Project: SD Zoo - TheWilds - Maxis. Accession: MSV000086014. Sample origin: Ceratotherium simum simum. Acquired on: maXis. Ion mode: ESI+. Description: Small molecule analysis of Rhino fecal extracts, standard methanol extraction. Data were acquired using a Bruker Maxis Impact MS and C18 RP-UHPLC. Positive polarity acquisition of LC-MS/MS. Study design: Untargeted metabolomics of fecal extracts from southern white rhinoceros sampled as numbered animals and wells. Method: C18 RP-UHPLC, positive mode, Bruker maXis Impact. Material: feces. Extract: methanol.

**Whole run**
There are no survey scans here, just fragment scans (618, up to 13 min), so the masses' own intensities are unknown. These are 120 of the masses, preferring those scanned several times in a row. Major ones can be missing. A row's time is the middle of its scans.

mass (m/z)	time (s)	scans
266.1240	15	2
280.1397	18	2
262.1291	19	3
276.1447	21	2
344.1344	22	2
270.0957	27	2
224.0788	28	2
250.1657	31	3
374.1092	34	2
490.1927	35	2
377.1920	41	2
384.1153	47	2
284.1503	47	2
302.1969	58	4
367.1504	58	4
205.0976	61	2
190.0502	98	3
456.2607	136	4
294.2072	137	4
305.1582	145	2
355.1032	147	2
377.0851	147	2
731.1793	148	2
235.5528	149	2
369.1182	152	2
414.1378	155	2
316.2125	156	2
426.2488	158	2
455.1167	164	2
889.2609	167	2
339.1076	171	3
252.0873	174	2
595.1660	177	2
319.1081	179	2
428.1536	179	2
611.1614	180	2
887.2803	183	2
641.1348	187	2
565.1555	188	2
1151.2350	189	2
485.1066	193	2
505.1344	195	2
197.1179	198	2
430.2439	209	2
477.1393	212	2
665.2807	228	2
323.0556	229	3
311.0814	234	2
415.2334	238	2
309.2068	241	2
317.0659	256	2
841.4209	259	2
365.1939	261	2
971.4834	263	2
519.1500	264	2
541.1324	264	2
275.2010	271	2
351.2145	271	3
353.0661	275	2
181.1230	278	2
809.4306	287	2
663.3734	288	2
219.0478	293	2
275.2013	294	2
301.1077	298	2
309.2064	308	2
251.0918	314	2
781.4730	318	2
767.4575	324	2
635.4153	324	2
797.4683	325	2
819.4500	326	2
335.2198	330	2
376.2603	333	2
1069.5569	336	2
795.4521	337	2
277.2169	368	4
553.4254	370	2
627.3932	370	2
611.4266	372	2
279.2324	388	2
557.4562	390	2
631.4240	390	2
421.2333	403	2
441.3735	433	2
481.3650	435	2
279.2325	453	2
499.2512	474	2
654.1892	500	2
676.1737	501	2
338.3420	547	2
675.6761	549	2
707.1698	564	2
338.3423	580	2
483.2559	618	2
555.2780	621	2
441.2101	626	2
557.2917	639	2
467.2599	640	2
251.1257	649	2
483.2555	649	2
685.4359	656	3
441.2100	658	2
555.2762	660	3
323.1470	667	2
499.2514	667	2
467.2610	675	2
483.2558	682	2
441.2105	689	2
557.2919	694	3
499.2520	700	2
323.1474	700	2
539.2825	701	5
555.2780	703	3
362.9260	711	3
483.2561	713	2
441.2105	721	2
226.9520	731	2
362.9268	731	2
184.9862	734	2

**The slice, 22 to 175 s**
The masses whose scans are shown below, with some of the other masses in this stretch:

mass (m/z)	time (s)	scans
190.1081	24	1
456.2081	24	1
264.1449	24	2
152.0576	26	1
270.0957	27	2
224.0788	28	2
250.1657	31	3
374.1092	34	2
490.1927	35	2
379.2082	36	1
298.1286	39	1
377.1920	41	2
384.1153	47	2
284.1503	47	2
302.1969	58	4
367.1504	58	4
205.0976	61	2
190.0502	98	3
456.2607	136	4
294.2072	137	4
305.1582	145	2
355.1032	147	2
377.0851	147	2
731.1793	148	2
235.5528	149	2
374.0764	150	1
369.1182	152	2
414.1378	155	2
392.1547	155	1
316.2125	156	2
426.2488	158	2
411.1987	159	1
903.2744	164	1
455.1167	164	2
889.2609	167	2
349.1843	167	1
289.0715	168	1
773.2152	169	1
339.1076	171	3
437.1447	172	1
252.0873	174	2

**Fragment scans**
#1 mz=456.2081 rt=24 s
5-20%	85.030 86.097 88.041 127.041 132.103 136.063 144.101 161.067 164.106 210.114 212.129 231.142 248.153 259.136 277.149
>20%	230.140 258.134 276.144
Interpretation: Tentative composition C18H34NO12+. This spectrum alone may not be enough to confirm it.
Peak formulas, by exact mass:
86.097: C5H12N+
132.103: C6H14NO2+
210.114: C11H16NO3+
212.129: C11H18NO3+
230.140: C11H20NO4+
258.134: C12H20NO5+ (loss of C6H14O7)

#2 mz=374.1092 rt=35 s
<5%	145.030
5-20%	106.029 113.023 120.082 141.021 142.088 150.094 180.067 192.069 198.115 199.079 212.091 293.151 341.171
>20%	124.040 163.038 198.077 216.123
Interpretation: C15H20NO10+; most likely C15H19NO10 as [M+H]+. No structure assigned. Class: Organooxygen compounds.
Ranked candidates for C15H19NO10 [M+H]+:
O=C(OCC(O)COC1OC(C(=O)O)C(O)C(O)C1O)c1cccnc1 (in silico), p=0.16
O=C(OCC(CO)OC1OC(C(=O)O)C(O)C(O)C1O)c1cccnc1 (in silico), p=0.07
not listed, p=0.77
Peak formulas, by exact mass:
106.029: C6H4NO+
113.023: C5H5O3+
120.082: C8H10N+
124.040: C6H6NO2+
142.088: C7H12NO2+
145.030: C9H5O2+
180.067: C9H10NO3+ (loss of C6H10O7)
198.077: C9H12NO4+ (loss of C6H8O6)

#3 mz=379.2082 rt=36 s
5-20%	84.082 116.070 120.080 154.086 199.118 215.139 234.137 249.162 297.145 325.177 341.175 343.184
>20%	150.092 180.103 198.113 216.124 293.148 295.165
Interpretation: C16H31N2O8+; most likely C16H30N2O8 as [M+H]+. No structure assigned. Class: Carboxylic acids and derivatives.
Ranked candidates for C16H30N2O8 [M+H]+:
CC(C)C(NC(=O)C(NCC(=O)C(O)C(O)C(O)CO)C(C)C)C(=O)O (in silico), p=0.10
CC(C)C(NC(=O)C(NCC1(O)OCC(O)C(O)C1O)C(C)C)C(=O)O (in silico), p=0.04
not listed, p=0.86
Peak formulas, by exact mass:
84.082: C5H10N+
116.070: C5H10NO2+
150.092: C9H12NO+
180.103: C10H14NO2+
216.124: C10H18NO4+ (loss of C6H13NO4)
249.162: C14H21N2O2+
297.145: C14H21N2O5+
325.177: C16H25N2O5+ (loss of 3 H2O)

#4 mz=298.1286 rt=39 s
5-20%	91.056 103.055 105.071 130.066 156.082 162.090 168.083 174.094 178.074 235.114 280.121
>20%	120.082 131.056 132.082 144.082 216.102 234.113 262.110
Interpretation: C14H20NO6+; most likely C14H19NO6 as [M+H]+. No structure assigned. Class: Carboxylic acids and derivatives.
Ranked candidates for C14H19NO6 [M+H]+:
O=C(O)C(Cc1ccccc1)NCC1(O)OCC(O)C1O, p=0.28
O=CC(NC(Cc1ccccc1)C(=O)O)C(O)C(O)CO (in silico), p=0.05
O=C(O)C(Cc1ccccc1)N=CC(O)C(O)C(O)CO (in silico), p=0.03
not listed, p=0.64
Peak formulas, by exact mass:
103.055: C8H7+ (loss of C6H13NO6)
105.071: C8H9+ (loss of C6H11NO6)
120.082: C8H10N+ (loss of C6H10O6)
130.066: C9H8N+ (loss of C5H12O6)
132.082: C9H10N+ (loss of C5H10O6)
144.082: C10H10N+ (loss of C4H10O6)
156.082: C11H10N+
168.083: C12H10N+
234.113: C13H16NO3+ (loss of CH2O2 + H2O)
262.110: C14H16NO4+ (loss of 2 H2O)
280.121: C14H18NO5+ (loss of H2O)

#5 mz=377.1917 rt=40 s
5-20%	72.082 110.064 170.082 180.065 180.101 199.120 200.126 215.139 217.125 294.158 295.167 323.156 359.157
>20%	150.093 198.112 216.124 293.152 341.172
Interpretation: C16H29N2O8+; most likely C16H28N2O8 as [M+H]+. No structure assigned. Class: Carboxylic acids and derivatives.
Ranked candidates for C16H28N2O8 [M+H]+:
CC(C)C(NCC(=O)C(O)C(O)C(O)CO)C(=O)N1CCCC1C(=O)O (in silico), p=0.14
not listed, p=0.86
Peak formulas, by exact mass:
150.093: C9H12NO+
170.082: C8H12NO3+
216.124: C10H18NO4+ (loss of C6H11NO4)
293.152: C15H21N2O4+
295.167: C15H23N2O4+
341.172: C16H25N2O6+ (loss of 2 H2O)

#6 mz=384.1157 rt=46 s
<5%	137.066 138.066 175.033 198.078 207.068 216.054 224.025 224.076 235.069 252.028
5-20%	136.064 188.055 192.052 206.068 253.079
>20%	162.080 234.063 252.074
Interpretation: S-N6-succinyladenosine, C14H17N5O8, [M+H]+, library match (level 2). SMILES O=C(O)CC(Nc1ncnc2c1ncn2C1OC(CO)C(O)C1O)C(=O)O. (Purine nucleosides).
Peak formulas, by exact mass:
162.080: C9H10N2O+•
216.054: C9H6N5O2+ (loss of C5H12O6)
252.074: C9H10N5O4+ (loss of C5H8O4)

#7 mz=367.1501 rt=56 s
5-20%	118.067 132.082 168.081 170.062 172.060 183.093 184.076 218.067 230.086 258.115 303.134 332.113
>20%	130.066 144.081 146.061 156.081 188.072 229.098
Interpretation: [M+H]+ of C17H22N2O7. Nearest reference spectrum 1-beta-D-Glucopyranosyl-L-tryptophan, NC(Cc1cn(C2OC(CO)C(O)C(O)C2O)c2ccccc12)C(=O)O; the fit is partial, so an isomer is as likely. (Nucleoside and nucleotide analogues).
Peak formulas, by exact mass:
118.067: C8H8N+
130.066: C9H8N+
132.082: C9H10N+
144.081: C10H10N+
146.061: C9H8NO+
168.081: C12H10N+ (loss of C5H13NO7)
170.062: C11H8NO+ (loss of C6H15NO6)
183.093: C12H11N2+ (loss of C5H12O7)
188.072: C11H10NO2+ (loss of C6H13NO5)
218.067: C8H12NO6+ (loss of C9H11NO)
229.098: C13H13N2O2+ (loss of C4H10O5)
258.115: C15H16NO3+ (loss of C2H7NO4)
303.134: C13H21NO7+•
332.113: C17H18NO6+ (loss of H2O + NH3)

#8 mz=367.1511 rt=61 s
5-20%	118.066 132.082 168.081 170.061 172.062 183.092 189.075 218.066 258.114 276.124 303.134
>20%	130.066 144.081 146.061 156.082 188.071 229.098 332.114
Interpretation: [M+H]+, C17H22N2O7, c1(CC(N)C(=O)O)cn(C2OC(CO)C(O)C(O)C2O)c2ccccc12, 1-beta-D-Glucopyranosyl-L-tryptophan [level 2].
Peak formulas, by exact mass:
118.066: C8H8N+
130.066: C9H8N+ indolylmethyl (quinolinium)
132.082: C9H10N+
144.081: C10H10N+
146.061: C9H8NO+
156.082: C11H10N+
168.081: C12H10N+ (loss of C5H13NO7)
170.061: C11H8NO+ (loss of C6H15NO6)
172.062: C7H10NO4+ (loss of C10H13NO3)
188.071: C11H10NO2+ (loss of C6H13NO5)
229.098: C13H13N2O2+ (loss of C4H10O5)
258.114: C15H16NO3+ (loss of C2H7NO4)
276.124: C15H18NO4+ (loss of C2H5NO3)
303.134: C13H21NO7+•
332.114: C17H18NO6+ (loss of H2O + NH3)

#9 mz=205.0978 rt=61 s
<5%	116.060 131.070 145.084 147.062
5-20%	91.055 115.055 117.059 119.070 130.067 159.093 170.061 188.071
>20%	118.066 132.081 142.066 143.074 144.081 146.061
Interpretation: [M+H]+ of Tryptophan (C11H12N2O2); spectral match. NC(Cc1c[nH]c2ccccc12)C(=O)O. (Indoles and derivatives).
Peak formulas, by exact mass:
91.055: C7H7+ (loss of C4H6N2O2)
115.055: C9H7+ (loss of C2H6N2O2)
117.059: C8H7N+•
118.066: C8H8N+ (loss of C3H5NO2)
130.067: C9H8N+ indolylmethyl (quinolinium)
132.081: C9H10N+ (loss of C2H3NO2)
142.066: C10H8N+ (loss of CH5NO2)
143.074: C10H9N+•
144.081: C10H10N+ (loss of CH3NO2)
146.061: C9H8NO+ (loss of C2H5NO)
159.093: C10H11N2+ tryptophan immonium
170.061: C11H8NO+ (loss of H2O + NH3)
188.071: C11H10NO2+ (loss of NH3)

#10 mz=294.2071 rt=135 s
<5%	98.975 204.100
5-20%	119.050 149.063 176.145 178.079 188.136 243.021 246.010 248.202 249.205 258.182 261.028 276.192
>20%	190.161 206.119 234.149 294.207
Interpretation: C17H28NO3+; most likely C17H27NO3 as [M+H]+. No structure assigned.
Peak formulas, by exact mass:
119.050: C8H7O+ (loss of C9H21NO2)
176.145: C12H18N+ (loss of C5H10O3)
190.161: C13H20N+ (loss of C4H8O3)
206.119: C12H16NO2+ (loss of C5H12O)
234.149: C14H20NO2+ (loss of C3H8O)
248.202: C16H26NO+ (loss of CH2O2)
294.207: C17H28NO3+ precursor

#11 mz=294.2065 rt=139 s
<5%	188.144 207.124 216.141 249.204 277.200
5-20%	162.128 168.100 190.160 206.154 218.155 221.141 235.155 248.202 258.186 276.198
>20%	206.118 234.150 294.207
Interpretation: Ion formula C17H28NO3+; adduct and structure open.
Peak formulas, by exact mass:
188.144: C13H18N+ (loss of C4H10O3)
190.160: C13H20N+ (loss of C4H8O3)
206.118: C12H16NO2+ (loss of C5H12O)
206.154: C13H20NO+ (loss of C4H8O2)
218.155: C14H20NO+ (loss of C3H8O2)
234.150: C14H20NO2+ (loss of C3H8O)
248.202: C16H26NO+ (loss of CH2O2)
258.186: C17H24NO+ (loss of 2 H2O)
276.198: C17H26NO2+ (loss of H2O)
294.207: C17H28NO3+ precursor

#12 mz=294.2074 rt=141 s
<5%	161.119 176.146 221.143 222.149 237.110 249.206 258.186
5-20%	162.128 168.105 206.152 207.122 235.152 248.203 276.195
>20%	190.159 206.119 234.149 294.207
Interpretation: Ion formula C17H28NO3+; adduct and structure open.
Peak formulas, by exact mass:
161.119: C8H17O3+ (loss of C9H11N)
162.128: C11H16N+ (loss of C6H12O3)
190.159: C13H20N+ (loss of C4H8O3)
206.119: C12H16NO2+ (loss of C5H12O)
222.149: C13H20NO2+ (loss of C4H8O)
234.149: C14H20NO2+ (loss of C3H8O)
248.203: C16H26NO+ (loss of CH2O2)
258.186: C17H24NO+ (loss of 2 H2O)
294.207: C17H28NO3+ precursor

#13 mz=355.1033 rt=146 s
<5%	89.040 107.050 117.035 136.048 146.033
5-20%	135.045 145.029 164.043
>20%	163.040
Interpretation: Putatively Chlorogenic Acid (C16H18O9, [M+H]+): O=C(C=Cc1ccc(O)c(O)c1)OC1CC(O)(C(=O)O)CC(O)C1O Ambiguous: Cryptochlorogenic acid (O=C(C=Cc1ccc(O)c(O)c1)OC1C(O)CC(O)(C(=O)O)CC1O) fits too.
Peak formulas, by exact mass:
117.035: C8H5O+
135.045: C8H7O2+
145.029: C9H5O2+
163.040: C9H7O3+ (loss of C7H12O6)

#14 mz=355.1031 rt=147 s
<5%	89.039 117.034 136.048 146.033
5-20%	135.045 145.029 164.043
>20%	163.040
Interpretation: [M+H]+, C16H18O9, O=C(C=Cc1ccc(O)c(O)c1)OC1CC(O)(C(=O)O)CC(O)C1O, Chlorogenic Acid [level 2] The isomer Cryptochlorogenic acid (O=C(C=Cc1ccc(O)c(O)c1)OC1C(O)CC(O)(C(=O)O)CC1O) fits about as well. Belongs to Organooxygen compounds.
Peak formulas, by exact mass:
89.039: C7H5+
117.034: C8H5O+
135.045: C8H7O2+
145.029: C9H5O2+
163.040: C9H7O3+ (loss of C7H12O6)

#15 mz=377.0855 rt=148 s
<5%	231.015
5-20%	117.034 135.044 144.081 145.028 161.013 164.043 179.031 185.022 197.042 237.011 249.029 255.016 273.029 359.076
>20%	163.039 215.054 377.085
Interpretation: Elutes with scan 13, and the two masses fit one molecule, C16H18O9, as [M+H]+ there and [M+Na]+ here. Tentatively Chlorogenic Acid, O=C(C=Cc1ccc(O)c(O)c1)OC1CC(O)(C(=O)O)CC(O)C1O (C16H18O9, [M+Na]+).
Ranked candidates for C16H18O9 [M+Na]+:
Chlorogenic Acid, O=C(C=Cc1ccc(O)c(O)c1)OC1CC(O)(C(=O)O)CC(O)C1O, p=0.54
Cryptochlorogenic acid, O=C(C=Cc1ccc(O)c(O)c1)OC1C(O)CC(O)(C(=O)O)CC1O, p=0.13
1-Caffeoylquinic acid, O=C(C=Cc1ccc(O)c(O)c1)OC1(C(=O)O)CC(O)C(O)C(O)C1, p=0.05
not listed, p=0.28
Peak formulas, by exact mass:
117.034: C8H5O+
135.044: C8H7O2+
145.028: C7H6NaO2+
163.039: C9H7O3+
185.022: C9H6NaO3+ (loss of C7H12O6)
215.054: C7H12NaO6+ (loss of C9H6O3)
231.015: C8H7O8+ (loss of C8H11NaO)
255.016: C10H7O8+ (loss of C6H11NaO)
359.076: C16H16NaO8+ (loss of H2O)
377.085: C16H18NaO9+ precursor

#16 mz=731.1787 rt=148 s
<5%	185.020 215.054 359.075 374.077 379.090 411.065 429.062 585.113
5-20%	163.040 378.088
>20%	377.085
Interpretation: Elutes with scan 13, and together they fit one molecule, C16H18O9, as [M+H]+ there and [2M+Na]+ here. That would make the ion C32H36NaO18+.
Peak formulas, by exact mass:
163.040: C9H7O3+

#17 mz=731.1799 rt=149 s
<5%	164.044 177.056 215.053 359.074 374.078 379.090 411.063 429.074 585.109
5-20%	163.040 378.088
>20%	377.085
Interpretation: Elutes with scan 13, and together they fit one molecule, C16H18O9, as [M+H]+ there and [2M+Na]+ here. That would make the ion C32H36NaO18+.
Peak formulas, by exact mass:
163.040: C9H7O3+

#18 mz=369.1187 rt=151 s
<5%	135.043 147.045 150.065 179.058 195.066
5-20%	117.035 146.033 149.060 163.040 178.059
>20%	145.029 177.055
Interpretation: [M+H]+ of C17H20O9: 3-O-Feruloylquinic acid, COc1cc(C=CC(=O)OC2CC(O)(C(=O)O)CC(O)C2O)ccc1O, or an isomer much like it. Class: Organooxygen compounds.
Ranked candidates for C17H20O9 [M+H]+:
3-O-Feruloylquinic acid, COc1cc(C=CC(=O)OC2CC(O)(C(=O)O)CC(O)C2O)ccc1O, p=0.35
COc1ccc(C=CC(=O)OC2CC(O)(C(=O)O)CC(O)C2O)cc1O, p=0.08
4-Feruloylquinic acid, COc1cc(C=CC(=O)OC2C(O)CC(O)(C(=O)O)CC2O)ccc1O, p=0.04
not listed, p=0.53
Peak formulas, by exact mass:
117.035: C8H5O+
145.029: C9H5O2+
149.060: C9H9O2+
163.040: C9H7O3+
177.055: C10H9O3+ (loss of C7H12O6)

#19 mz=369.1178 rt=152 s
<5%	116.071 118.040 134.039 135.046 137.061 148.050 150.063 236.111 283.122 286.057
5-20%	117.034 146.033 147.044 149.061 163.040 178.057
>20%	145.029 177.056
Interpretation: [M+H]+ of C17H20O9: 3-O-Feruloylquinic acid, COc1cc(C=CC(=O)OC2CC(O)(C(=O)O)CC(O)C2O)ccc1O, or an isomer much like it. Class: Organooxygen compounds.
Ranked candidates for C17H20O9 [M+H]+:
3-O-Feruloylquinic acid, COc1cc(C=CC(=O)OC2CC(O)(C(=O)O)CC(O)C2O)ccc1O, p=0.34
COc1ccc(C=CC(=O)OC2CC(O)(C(=O)O)CC(O)C2O)cc1O, p=0.08
4-Feruloylquinic acid, COc1cc(C=CC(=O)OC2C(O)CC(O)(C(=O)O)CC2O)ccc1O, p=0.04
not listed, p=0.54
Peak formulas, by exact mass:
117.034: C8H5O+
145.029: C9H5O2+
147.044: C9H7O2+
149.061: C9H9O2+
163.040: C9H7O3+
177.056: C10H9O3+ (loss of C7H12O6)

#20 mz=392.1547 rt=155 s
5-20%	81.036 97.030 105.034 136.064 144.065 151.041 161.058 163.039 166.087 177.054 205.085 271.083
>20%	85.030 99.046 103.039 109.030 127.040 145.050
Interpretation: Tentative composition C16H26NO10+.
Peak formulas, by exact mass:
85.030: C4H5O2+
97.030: C5H5O2+
103.039: C4H7O3+
105.034: C7H5O+
127.040: C6H7O3+
144.065: C6H10NO3+
145.050: C6H9O4+
166.087: C9H12NO2+
271.083: C12H15O7+ (loss of C4H11NO3)

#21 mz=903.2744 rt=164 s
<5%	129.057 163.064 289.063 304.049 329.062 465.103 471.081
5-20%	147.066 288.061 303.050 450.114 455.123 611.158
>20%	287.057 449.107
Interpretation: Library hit: CC1OC(OCC2OC(Oc3c(-c4ccc(O)cc4)oc4cc(OC5OC(CO)C(O)C(O)C5OC5OC(C)C(O)C(O)C5O)cc(O)c4c3=O)C(O)C(O)C2O)C(O)C(O)C1O; C39H50O24; [M+H]+. Stereochemistry is not determined. Class: Phenylpropanoids and polyketides > Flavonoids.
Peak formulas, by exact mass:
147.066: C6H11O4+
287.057: C15H11O6+
449.107: C28H17O6+
450.114: C28H18O6+•
611.158: C16H35O24+

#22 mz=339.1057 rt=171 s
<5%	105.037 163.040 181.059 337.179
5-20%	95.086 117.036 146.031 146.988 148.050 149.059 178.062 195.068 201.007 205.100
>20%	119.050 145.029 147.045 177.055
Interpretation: Ion formula C16H19O8+; adduct and structure open.
Peak formulas, by exact mass:
95.086: C7H11+
119.050: C8H7O+
145.029: C9H5O2+ (loss of C7H14O6)
147.045: C9H7O2+ (loss of C7H12O6)
163.040: C9H7O3+ (loss of C7H12O5)
177.055: C10H9O3+ (loss of C6H10O5)

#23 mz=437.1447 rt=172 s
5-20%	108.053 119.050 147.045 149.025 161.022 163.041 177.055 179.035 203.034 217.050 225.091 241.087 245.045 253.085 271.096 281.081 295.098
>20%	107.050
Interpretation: Putatively Coatlin A (C21H24O10, [M+H]+): O=C(c1ccc(O)c(C2OC(CO)C(O)C(O)C2O)c1O)C(O)Cc1ccc(O)cc1 The isomer O=C(Cc1ccc(O)cc1)C(O)c1ccc(O)c(C2OC(CO)C(O)C(O)C2O)c1O fits about as well. (Linear 1,3-diarylpropanoids).
Peak formulas, by exact mass:
107.050: C7H7O+
119.050: C8H7O+
147.045: C9H7O2+
149.025: C8H5O3+
177.055: C10H9O3+
179.035: C9H7O4+
203.034: C11H7O4+
217.050: C12H9O4+
241.087: C15H13O3+ (loss of C6H12O7)
295.098: C18H15O4+

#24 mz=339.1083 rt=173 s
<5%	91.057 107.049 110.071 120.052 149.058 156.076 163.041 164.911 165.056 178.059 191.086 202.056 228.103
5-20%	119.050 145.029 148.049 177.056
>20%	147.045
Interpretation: [M+H]+ of C16H18O8; a weak lead is 4-P-Coumaroylquinic acid, O=C(C=Cc1ccc(O)cc1)OC1C(O)CC(O)(C(=O)O)CC1O or something close to it.
Peak formulas, by exact mass:
119.050: C8H7O+
145.029: C9H5O2+ (loss of C7H14O6)
147.045: C9H7O2+ (loss of C7H12O6)
177.056: C10H9O3+ (loss of C6H10O5)

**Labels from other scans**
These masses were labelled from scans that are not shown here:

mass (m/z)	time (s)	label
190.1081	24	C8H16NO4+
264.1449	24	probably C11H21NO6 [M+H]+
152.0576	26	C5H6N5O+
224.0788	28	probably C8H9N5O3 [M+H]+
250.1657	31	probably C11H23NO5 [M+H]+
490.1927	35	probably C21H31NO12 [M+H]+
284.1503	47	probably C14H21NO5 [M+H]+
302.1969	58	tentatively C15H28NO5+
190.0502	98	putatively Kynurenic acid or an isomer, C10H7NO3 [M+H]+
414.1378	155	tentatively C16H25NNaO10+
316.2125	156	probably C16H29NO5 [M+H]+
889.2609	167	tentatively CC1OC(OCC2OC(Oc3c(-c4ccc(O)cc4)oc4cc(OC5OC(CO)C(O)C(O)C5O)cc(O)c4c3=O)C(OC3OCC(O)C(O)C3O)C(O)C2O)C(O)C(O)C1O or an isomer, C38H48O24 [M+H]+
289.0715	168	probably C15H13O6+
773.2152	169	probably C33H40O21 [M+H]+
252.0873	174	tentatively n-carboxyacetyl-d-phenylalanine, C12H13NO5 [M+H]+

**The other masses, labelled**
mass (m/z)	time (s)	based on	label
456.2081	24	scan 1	tentatively C18H34NO12+
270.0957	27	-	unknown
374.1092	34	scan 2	probably C15H19NO10 [M+H]+
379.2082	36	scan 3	probably C16H30N2O8 [M+H]+
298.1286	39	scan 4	probably C14H19NO6 [M+H]+
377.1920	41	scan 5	probably C16H28N2O8 [M+H]+
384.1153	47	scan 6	putatively S-N6-succinyladenosine, C14H17N5O8 [M+H]+
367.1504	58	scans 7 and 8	putatively 1-beta-D-Glucopyranosyl-L-tryptophan, C17H22N2O7 [M+H]+
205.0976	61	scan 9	putatively Tryptophan, C11H12N2O2 [M+H]+
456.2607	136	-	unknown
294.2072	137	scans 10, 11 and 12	probably C17H27NO3 [M+H]+
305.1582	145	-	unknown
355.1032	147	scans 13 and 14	putatively Chlorogenic Acid or an isomer, C16H18O9 [M+H]+
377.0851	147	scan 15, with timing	probably [M+Na]+ of the molecule that gives 355.1032 (putatively Chlorogenic Acid or an isomer)
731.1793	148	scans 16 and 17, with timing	probably [2M+Na]+ of the molecule that gives 355.1032 (putatively Chlorogenic Acid or an isomer)
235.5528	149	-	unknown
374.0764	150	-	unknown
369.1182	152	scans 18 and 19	3-O-Feruloylquinic acid or an isomer, C17H20O9 [M+H]+
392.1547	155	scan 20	tentatively C16H26NO10+
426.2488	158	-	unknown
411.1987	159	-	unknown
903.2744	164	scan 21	putatively CC1OC(OCC2OC(Oc3c(-c4ccc(O)cc4)oc4cc(OC5OC(CO)C(O)C(O)C5OC5OC(C)C(O)C(O)C5O)cc(O)c4c3=O)C(O)C(O)C2O)C(O)C(O)C1O or an isomer, C39H50O24 [M+H]+
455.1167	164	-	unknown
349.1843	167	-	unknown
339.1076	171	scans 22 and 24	tentatively 4-P-Coumaroylquinic acid or an isomer, C16H18O8 [M+H]+
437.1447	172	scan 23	putatively Coatlin A or an isomer, C21H24O10 [M+H]+

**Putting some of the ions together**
- At 147 s, 3 masses probably come from one molecule, putatively Chlorogenic Acid or an isomer (C16H18O9): 355.1032 [M+H]+, 377.0851 [M+Na]+ and 731.1793 [2M+Na]+.